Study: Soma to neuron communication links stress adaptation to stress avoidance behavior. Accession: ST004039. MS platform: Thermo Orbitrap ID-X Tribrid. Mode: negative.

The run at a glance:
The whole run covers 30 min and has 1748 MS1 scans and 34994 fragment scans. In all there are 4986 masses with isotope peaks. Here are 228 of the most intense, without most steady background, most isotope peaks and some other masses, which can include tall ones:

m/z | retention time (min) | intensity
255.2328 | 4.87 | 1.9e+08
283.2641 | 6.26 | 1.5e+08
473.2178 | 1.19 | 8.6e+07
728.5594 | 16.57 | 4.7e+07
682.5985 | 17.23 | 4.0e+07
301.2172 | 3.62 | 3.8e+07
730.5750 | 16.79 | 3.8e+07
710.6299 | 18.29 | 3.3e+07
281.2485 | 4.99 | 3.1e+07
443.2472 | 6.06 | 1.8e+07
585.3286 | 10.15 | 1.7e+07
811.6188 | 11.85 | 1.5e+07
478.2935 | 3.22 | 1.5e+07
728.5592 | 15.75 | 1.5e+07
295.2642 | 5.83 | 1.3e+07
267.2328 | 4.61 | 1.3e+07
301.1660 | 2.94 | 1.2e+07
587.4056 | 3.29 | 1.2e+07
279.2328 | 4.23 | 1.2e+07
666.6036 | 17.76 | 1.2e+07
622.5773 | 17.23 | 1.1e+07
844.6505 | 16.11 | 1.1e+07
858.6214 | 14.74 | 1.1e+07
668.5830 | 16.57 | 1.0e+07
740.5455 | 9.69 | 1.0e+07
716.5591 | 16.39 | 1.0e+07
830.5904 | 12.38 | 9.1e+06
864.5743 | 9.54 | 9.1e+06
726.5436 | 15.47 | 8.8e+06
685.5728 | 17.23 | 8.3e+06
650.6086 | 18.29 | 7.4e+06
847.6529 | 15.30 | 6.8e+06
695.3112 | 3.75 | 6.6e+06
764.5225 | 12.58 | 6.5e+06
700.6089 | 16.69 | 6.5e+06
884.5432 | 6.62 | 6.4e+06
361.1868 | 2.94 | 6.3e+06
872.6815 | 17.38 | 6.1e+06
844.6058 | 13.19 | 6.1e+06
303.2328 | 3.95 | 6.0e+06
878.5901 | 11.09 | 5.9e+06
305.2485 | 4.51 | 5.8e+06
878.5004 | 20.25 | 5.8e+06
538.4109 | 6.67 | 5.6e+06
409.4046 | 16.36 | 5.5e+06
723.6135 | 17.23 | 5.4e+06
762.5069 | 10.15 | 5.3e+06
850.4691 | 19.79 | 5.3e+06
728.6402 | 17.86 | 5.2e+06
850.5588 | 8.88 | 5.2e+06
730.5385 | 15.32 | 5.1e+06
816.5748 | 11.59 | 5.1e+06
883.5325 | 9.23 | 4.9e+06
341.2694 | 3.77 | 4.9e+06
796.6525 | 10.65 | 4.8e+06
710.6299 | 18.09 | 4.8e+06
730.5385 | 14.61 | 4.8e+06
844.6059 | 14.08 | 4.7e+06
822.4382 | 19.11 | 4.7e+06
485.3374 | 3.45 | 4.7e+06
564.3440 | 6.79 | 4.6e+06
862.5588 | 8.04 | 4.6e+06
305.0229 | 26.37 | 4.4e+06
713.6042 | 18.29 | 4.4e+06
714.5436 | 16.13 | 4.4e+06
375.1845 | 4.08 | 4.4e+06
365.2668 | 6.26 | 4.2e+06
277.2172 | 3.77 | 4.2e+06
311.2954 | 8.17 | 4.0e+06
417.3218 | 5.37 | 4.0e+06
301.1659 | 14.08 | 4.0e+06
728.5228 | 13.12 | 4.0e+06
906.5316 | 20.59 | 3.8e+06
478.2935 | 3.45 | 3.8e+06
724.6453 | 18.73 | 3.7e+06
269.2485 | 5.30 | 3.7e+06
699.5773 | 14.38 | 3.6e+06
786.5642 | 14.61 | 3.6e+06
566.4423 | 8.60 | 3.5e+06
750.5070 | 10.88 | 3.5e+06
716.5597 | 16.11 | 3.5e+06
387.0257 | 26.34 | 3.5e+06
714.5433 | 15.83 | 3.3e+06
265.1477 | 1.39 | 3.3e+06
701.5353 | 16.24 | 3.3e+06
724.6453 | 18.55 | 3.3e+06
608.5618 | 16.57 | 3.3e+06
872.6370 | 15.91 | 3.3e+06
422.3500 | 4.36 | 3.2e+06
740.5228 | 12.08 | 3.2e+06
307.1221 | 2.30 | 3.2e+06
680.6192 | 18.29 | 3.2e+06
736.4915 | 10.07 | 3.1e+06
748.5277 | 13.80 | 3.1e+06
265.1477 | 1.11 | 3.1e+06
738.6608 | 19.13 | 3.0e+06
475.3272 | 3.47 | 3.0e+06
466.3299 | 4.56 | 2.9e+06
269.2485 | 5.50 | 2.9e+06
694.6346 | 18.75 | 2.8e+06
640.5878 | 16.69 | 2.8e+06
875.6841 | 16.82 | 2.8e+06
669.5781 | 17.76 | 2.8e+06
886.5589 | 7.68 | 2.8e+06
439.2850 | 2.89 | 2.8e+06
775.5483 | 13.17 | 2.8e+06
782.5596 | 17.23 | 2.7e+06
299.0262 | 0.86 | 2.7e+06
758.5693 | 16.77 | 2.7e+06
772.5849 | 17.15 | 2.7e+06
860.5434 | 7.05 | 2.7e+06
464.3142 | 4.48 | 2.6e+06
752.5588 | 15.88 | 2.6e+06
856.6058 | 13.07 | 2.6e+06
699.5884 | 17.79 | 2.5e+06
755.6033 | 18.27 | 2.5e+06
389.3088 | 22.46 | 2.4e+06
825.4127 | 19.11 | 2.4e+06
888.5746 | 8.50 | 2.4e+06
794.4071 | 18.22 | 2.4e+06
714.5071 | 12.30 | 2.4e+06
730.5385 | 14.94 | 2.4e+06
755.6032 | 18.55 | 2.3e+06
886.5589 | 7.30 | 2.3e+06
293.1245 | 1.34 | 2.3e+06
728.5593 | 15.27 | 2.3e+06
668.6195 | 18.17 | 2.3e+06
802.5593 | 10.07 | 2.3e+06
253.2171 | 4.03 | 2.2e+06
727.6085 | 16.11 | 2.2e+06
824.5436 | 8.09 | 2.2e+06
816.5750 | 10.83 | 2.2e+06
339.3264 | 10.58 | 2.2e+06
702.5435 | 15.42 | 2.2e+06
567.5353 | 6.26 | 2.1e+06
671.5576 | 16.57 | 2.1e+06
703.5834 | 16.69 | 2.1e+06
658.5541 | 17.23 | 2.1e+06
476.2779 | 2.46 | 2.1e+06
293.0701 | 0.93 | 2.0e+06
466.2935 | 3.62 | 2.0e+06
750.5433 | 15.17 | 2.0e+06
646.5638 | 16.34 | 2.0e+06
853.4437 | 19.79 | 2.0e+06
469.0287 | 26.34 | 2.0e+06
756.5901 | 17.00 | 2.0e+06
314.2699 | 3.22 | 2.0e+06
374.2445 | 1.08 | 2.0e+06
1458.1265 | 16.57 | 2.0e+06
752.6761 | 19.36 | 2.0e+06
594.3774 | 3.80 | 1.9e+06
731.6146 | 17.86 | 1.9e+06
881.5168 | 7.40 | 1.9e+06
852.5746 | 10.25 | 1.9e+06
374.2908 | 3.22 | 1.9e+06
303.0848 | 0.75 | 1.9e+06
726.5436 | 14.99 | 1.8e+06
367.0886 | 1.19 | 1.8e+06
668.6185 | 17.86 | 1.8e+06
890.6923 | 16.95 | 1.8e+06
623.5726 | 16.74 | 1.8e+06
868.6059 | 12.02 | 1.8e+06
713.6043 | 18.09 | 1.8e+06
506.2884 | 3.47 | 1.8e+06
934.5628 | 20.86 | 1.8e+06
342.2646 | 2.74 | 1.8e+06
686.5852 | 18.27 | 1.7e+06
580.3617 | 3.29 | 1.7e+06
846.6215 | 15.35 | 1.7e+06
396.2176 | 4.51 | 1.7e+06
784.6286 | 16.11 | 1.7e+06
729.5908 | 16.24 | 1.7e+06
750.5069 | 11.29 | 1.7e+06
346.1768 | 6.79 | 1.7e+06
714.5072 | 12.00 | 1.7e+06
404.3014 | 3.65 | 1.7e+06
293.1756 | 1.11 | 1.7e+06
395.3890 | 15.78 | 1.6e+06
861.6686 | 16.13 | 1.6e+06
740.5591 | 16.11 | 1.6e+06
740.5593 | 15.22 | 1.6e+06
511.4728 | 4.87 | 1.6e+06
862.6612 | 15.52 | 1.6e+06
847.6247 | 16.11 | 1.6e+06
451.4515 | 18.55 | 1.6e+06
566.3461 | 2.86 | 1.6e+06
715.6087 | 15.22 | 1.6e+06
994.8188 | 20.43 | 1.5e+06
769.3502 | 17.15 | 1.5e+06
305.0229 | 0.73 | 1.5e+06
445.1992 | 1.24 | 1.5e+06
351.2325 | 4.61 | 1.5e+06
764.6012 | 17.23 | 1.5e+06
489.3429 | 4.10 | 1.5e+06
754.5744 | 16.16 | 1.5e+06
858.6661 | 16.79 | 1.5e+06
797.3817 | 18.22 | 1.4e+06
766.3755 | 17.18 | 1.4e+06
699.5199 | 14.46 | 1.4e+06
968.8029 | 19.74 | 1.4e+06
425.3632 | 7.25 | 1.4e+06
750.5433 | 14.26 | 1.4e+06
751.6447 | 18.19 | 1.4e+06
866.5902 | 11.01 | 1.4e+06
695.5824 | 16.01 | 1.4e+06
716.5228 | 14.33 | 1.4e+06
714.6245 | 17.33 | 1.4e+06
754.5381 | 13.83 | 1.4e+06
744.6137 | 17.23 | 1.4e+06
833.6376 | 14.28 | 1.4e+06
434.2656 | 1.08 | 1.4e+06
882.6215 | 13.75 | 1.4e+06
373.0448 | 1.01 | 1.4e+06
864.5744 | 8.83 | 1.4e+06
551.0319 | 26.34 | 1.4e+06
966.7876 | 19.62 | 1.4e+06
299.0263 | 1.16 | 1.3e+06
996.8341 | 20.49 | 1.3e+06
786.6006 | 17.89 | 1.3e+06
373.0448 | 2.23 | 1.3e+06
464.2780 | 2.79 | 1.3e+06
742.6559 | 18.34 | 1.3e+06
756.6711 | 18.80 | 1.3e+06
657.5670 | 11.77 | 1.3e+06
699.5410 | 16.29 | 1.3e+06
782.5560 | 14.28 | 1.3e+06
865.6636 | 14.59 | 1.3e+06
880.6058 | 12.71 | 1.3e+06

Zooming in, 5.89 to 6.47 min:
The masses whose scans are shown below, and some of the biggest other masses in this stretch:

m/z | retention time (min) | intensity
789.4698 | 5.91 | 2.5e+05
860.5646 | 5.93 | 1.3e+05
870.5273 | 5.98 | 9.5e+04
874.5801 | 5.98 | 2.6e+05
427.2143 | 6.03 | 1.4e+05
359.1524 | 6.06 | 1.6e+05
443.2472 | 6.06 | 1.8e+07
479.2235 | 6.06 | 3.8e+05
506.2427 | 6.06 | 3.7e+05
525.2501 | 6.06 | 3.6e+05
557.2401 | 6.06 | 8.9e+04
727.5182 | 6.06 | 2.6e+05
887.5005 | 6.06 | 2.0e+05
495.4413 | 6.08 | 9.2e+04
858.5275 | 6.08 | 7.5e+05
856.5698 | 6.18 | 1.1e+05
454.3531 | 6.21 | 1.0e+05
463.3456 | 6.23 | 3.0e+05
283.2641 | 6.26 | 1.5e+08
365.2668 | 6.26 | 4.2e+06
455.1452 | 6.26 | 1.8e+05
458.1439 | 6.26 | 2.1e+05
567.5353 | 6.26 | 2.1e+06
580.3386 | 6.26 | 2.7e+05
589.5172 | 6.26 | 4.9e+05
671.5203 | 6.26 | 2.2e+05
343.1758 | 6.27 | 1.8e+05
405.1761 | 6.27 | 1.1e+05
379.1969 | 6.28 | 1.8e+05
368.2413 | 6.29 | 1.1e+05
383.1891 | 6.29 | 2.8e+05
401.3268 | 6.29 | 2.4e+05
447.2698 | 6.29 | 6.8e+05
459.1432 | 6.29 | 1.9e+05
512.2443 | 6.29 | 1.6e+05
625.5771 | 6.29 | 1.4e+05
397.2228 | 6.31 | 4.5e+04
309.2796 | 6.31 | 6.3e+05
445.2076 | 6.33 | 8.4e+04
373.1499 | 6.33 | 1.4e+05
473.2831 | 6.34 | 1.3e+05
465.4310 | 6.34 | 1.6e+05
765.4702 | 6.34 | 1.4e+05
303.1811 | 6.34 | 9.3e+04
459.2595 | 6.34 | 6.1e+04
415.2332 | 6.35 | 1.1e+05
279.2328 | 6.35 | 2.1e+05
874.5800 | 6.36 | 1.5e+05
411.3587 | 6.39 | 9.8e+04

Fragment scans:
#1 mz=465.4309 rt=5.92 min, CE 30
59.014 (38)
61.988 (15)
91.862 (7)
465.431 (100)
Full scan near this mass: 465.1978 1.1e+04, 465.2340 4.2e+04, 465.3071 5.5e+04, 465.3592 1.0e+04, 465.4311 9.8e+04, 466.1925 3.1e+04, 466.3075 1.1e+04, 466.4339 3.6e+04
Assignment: Best ion formula, uncertain: C30H57O3-. A better scan would help confirm this. (p = 0.71) The spectrum may be mixed.
Fragment ions: 59.014 C2H3O2- | 465.431 C30H57O3- precursor

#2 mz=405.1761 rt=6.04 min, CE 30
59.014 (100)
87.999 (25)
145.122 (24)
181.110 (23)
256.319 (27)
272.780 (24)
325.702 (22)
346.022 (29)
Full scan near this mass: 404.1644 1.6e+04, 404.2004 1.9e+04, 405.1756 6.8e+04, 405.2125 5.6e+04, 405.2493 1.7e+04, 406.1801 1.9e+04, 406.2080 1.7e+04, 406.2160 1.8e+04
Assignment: Ion formula C18H29O10-; adduct and structure open. A better scan would help confirm this. The spectrum may be mixed.

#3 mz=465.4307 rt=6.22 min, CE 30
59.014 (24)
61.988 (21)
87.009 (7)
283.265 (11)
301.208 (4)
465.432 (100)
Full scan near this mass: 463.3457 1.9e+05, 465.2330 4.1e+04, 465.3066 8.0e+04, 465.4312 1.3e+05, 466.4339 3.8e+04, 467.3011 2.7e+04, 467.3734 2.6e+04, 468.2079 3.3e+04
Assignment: Best ion formula, uncertain: C30H57O3-. (p = 0.53).
Fragment ions: 59.014 C2H3O2- | 87.009 C3H3O3- | 283.265 C18H35O2- | 465.432 C30H57O3- precursor

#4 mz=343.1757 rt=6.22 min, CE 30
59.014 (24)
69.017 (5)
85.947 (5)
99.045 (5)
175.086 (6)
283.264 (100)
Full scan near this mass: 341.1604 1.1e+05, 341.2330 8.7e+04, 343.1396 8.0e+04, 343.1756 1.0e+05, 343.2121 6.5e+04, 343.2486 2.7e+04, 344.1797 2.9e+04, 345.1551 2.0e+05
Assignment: Best ion formula, uncertain: C17H27O7-. A better scan would help confirm this. Some main peaks are unassigned, so the spectrum may be mixed. The spectrum may be mixed.

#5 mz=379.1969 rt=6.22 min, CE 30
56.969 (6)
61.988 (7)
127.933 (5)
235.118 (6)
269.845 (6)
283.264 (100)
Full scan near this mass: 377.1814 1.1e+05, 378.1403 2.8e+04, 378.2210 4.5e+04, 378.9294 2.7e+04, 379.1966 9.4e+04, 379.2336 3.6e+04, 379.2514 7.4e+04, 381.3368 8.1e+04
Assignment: Best ion formula, uncertain: C17H31O9-. Another ion of the same compound would help confirm this. Some main peaks are unassigned, so the spectrum may be mixed. The spectrum may be mixed.

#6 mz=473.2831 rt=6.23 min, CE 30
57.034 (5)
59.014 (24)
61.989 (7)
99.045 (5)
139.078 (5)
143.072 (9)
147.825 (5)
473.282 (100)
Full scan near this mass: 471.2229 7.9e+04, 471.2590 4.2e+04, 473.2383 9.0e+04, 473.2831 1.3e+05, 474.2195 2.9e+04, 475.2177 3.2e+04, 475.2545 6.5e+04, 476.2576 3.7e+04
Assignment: No confident formula. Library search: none.

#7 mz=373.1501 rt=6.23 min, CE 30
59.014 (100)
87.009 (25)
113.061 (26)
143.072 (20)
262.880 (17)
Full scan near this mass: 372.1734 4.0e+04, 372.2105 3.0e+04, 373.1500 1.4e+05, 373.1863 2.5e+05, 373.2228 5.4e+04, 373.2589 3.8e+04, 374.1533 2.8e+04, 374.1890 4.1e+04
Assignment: Best ion formula, uncertain: C17H25O9-. (p = 0.53) The spectrum may be mixed.
Fragment ions: 59.014 C2H3O2- | 87.009 C3H3O3- | 113.061 C6H9O2- | 143.072 C7H11O3-

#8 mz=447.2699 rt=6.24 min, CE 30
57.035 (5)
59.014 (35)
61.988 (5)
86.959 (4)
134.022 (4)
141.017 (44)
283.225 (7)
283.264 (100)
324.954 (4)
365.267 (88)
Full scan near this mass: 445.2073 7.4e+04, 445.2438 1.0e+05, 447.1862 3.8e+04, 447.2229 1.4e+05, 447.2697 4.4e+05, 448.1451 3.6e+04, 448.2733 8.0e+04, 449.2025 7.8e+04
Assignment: No confident formula. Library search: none.

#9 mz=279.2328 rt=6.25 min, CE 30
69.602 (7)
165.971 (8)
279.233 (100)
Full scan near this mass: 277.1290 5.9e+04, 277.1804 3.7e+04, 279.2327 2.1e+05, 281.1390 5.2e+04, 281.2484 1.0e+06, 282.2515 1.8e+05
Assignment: Best ion formula, uncertain: C18H31O2-. May be an in-source fragment.

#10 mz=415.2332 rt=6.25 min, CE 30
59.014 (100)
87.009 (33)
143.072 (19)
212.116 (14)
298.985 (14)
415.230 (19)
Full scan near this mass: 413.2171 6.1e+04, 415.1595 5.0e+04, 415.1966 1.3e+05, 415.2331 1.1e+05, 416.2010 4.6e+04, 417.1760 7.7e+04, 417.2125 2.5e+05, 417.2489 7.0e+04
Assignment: C21H35O8-; most likely C20H34O6 as [M+HCOO]-. No structure assigned. (p = 0.74) The spectrum may be mixed.
Fragment ions: 59.014 C2H3O2- | 87.009 C3H3O3- | 143.072 C7H11O3- | 415.230 C21H35O8- precursor
Structure candidates for C20H34O6 [M+HCOO]-, most likely first: Platenolide II, CCC1CC(C)C(O)C=CC=CCC(C)OC(=O)CC(O)C(OC)C1O (26%) | none of these (74%)

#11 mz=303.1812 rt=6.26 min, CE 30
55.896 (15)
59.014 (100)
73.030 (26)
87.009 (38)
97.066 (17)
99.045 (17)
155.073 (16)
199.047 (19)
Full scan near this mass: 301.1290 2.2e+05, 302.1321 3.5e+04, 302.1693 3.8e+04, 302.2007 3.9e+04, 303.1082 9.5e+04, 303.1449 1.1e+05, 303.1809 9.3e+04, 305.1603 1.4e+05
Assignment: Best ion formula, uncertain: C15H27O6-. (p = 0.71) The spectrum may be mixed.
Fragment ions: 59.014 C2H3O2- | 73.030 C3H5O2- | 87.009 C3H3O3- | 97.066 C6H9O- | 99.045 C5H7O2-

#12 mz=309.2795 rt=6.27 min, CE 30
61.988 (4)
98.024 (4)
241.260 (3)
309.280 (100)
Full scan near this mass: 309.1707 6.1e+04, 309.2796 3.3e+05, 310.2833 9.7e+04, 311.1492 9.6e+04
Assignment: Best ion formula, uncertain: C20H37O2-.

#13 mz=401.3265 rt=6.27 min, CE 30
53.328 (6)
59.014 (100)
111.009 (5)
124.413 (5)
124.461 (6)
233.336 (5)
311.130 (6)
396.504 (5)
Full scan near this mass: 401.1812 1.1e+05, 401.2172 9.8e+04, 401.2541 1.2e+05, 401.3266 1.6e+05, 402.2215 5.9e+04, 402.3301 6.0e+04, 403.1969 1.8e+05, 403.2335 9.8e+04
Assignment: Best ion formula, uncertain: C23H45O5-. (p = 0.54) The spectrum may be mixed.
Fragment ions: 59.014 C2H3O2- | 111.009 C5H3O3-

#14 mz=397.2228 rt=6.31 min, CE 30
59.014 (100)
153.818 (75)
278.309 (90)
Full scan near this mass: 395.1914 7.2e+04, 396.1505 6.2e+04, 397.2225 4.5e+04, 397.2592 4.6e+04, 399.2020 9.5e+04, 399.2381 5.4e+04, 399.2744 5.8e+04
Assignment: Best ion formula, uncertain: C21H33O7-. The spectrum may be mixed.

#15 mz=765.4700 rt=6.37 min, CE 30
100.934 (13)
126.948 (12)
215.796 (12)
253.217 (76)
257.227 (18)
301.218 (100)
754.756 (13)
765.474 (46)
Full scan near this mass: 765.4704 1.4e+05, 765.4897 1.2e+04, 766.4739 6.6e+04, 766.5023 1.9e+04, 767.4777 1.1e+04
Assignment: Best ion formula, uncertain: C42H70O10P-.
Fragment ions: 253.217 C16H29O2- | 257.227 C19H29- | 301.218 C20H29O2- | 765.474 C42H70O10P- precursor

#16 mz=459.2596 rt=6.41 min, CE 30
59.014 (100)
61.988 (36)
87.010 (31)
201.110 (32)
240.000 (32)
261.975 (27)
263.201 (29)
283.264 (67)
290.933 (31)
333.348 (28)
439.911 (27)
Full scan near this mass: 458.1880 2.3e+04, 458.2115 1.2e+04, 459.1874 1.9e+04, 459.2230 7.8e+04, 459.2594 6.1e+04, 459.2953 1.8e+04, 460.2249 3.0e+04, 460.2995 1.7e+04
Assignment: Best ion formula, uncertain: C23H39O9-. A better scan would help confirm this. (p = 0.83) The spectrum may be mixed.
Fragment ions: 59.014 C2H3O2- | 87.010 C3H3O3- | 263.201 C17H27O2- | 283.264 C18H35O2-

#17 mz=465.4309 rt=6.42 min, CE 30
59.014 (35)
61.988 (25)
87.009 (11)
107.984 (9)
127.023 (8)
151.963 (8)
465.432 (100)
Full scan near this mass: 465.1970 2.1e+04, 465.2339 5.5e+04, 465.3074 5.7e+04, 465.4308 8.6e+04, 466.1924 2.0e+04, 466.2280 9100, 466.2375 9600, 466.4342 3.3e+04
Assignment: Best ion formula, uncertain: C30H57O3-. A better scan would help confirm this. The spectrum may be mixed.

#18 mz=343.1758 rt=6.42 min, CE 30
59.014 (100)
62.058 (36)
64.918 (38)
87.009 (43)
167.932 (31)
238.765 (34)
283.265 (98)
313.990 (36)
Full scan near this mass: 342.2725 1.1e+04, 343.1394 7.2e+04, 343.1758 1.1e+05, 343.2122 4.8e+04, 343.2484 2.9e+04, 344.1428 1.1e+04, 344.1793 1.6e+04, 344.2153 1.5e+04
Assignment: Best ion formula, uncertain: C17H27O7-. Some main peaks are unassigned, so the spectrum may be mixed. The spectrum may be mixed.

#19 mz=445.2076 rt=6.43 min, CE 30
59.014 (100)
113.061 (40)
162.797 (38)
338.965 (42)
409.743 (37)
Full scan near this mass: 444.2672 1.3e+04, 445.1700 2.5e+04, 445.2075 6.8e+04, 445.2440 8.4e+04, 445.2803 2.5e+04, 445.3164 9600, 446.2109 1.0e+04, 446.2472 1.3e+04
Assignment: Ion formula C21H33O10-; adduct and structure open. A better scan would help confirm this. (p = 0.94) The spectrum may be mixed.
Fragment ions: 59.014 C2H3O2- | 113.061 C6H9O2-

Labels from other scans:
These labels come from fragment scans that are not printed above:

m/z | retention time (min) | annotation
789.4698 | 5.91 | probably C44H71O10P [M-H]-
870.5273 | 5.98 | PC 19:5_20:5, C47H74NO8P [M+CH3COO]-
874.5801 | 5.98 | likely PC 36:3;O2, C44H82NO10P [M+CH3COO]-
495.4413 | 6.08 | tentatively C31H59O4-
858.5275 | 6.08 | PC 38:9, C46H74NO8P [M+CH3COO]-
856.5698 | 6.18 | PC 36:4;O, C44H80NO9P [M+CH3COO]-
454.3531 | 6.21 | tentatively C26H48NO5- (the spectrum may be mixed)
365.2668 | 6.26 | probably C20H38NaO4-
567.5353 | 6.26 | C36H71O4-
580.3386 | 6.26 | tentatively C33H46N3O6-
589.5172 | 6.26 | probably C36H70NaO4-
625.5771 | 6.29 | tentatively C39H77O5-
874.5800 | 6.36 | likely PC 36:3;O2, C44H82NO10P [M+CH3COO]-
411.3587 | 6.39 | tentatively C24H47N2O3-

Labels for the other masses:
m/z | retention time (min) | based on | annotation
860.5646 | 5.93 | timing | probably [M+HCOO]- of the molecule that gives 874.5801 (likely PC 36:3;O2)
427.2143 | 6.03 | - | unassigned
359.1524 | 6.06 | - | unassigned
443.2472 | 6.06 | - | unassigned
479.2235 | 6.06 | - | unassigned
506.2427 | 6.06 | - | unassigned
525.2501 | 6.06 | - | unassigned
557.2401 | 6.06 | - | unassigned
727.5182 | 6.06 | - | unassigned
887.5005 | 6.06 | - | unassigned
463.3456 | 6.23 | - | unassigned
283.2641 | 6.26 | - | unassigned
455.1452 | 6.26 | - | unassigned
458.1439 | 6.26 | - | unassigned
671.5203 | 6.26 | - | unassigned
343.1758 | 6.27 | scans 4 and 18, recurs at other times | tentatively C17H27O7- (the spectrum may be mixed) (perhaps background, or a peak's tail)
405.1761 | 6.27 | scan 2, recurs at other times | probably C18H29O10- (the spectrum may be mixed) (perhaps background, or a peak's tail)
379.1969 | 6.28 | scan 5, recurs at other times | tentatively C17H31O9- (the spectrum may be mixed) (perhaps background, or a peak's tail)
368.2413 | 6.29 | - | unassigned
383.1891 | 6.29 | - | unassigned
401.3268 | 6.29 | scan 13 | tentatively C23H45O5- (the spectrum may be mixed)
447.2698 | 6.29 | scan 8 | unassigned
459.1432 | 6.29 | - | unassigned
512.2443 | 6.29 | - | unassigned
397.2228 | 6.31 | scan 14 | tentatively C21H33O7- (the spectrum may be mixed)
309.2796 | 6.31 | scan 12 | tentatively C20H37O2-
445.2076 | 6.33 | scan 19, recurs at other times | probably C21H33O10- (the spectrum may be mixed) (perhaps background, or a peak's tail)
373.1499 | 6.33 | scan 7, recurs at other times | tentatively C17H25O9- (the spectrum may be mixed) (perhaps background, or a peak's tail)
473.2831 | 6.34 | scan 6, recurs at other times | unassigned (perhaps background, or a peak's tail)
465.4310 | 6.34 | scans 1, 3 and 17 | tentatively C30H57O3- (the spectrum may be mixed)
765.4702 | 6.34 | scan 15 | tentatively C42H70O10P-
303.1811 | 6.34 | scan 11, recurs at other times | tentatively C15H27O6- (the spectrum may be mixed) (perhaps background, or a peak's tail)
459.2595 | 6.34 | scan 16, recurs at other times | tentatively C23H39O9- (the spectrum may be mixed) (perhaps background, or a peak's tail)
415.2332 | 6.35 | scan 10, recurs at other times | probably C20H34O6 [M+HCOO]- (the spectrum may be mixed) (perhaps background, or a peak's tail)
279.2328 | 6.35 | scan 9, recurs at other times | tentatively C18H31O2- (perhaps background, or a peak's tail)

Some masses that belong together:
- At 5.98 min, 2 masses probably come from one molecule, likely PC 36:3;O2 (C44H82NO10P): 874.5801 [M+CH3COO]- and 860.5646 [M+HCOO]-.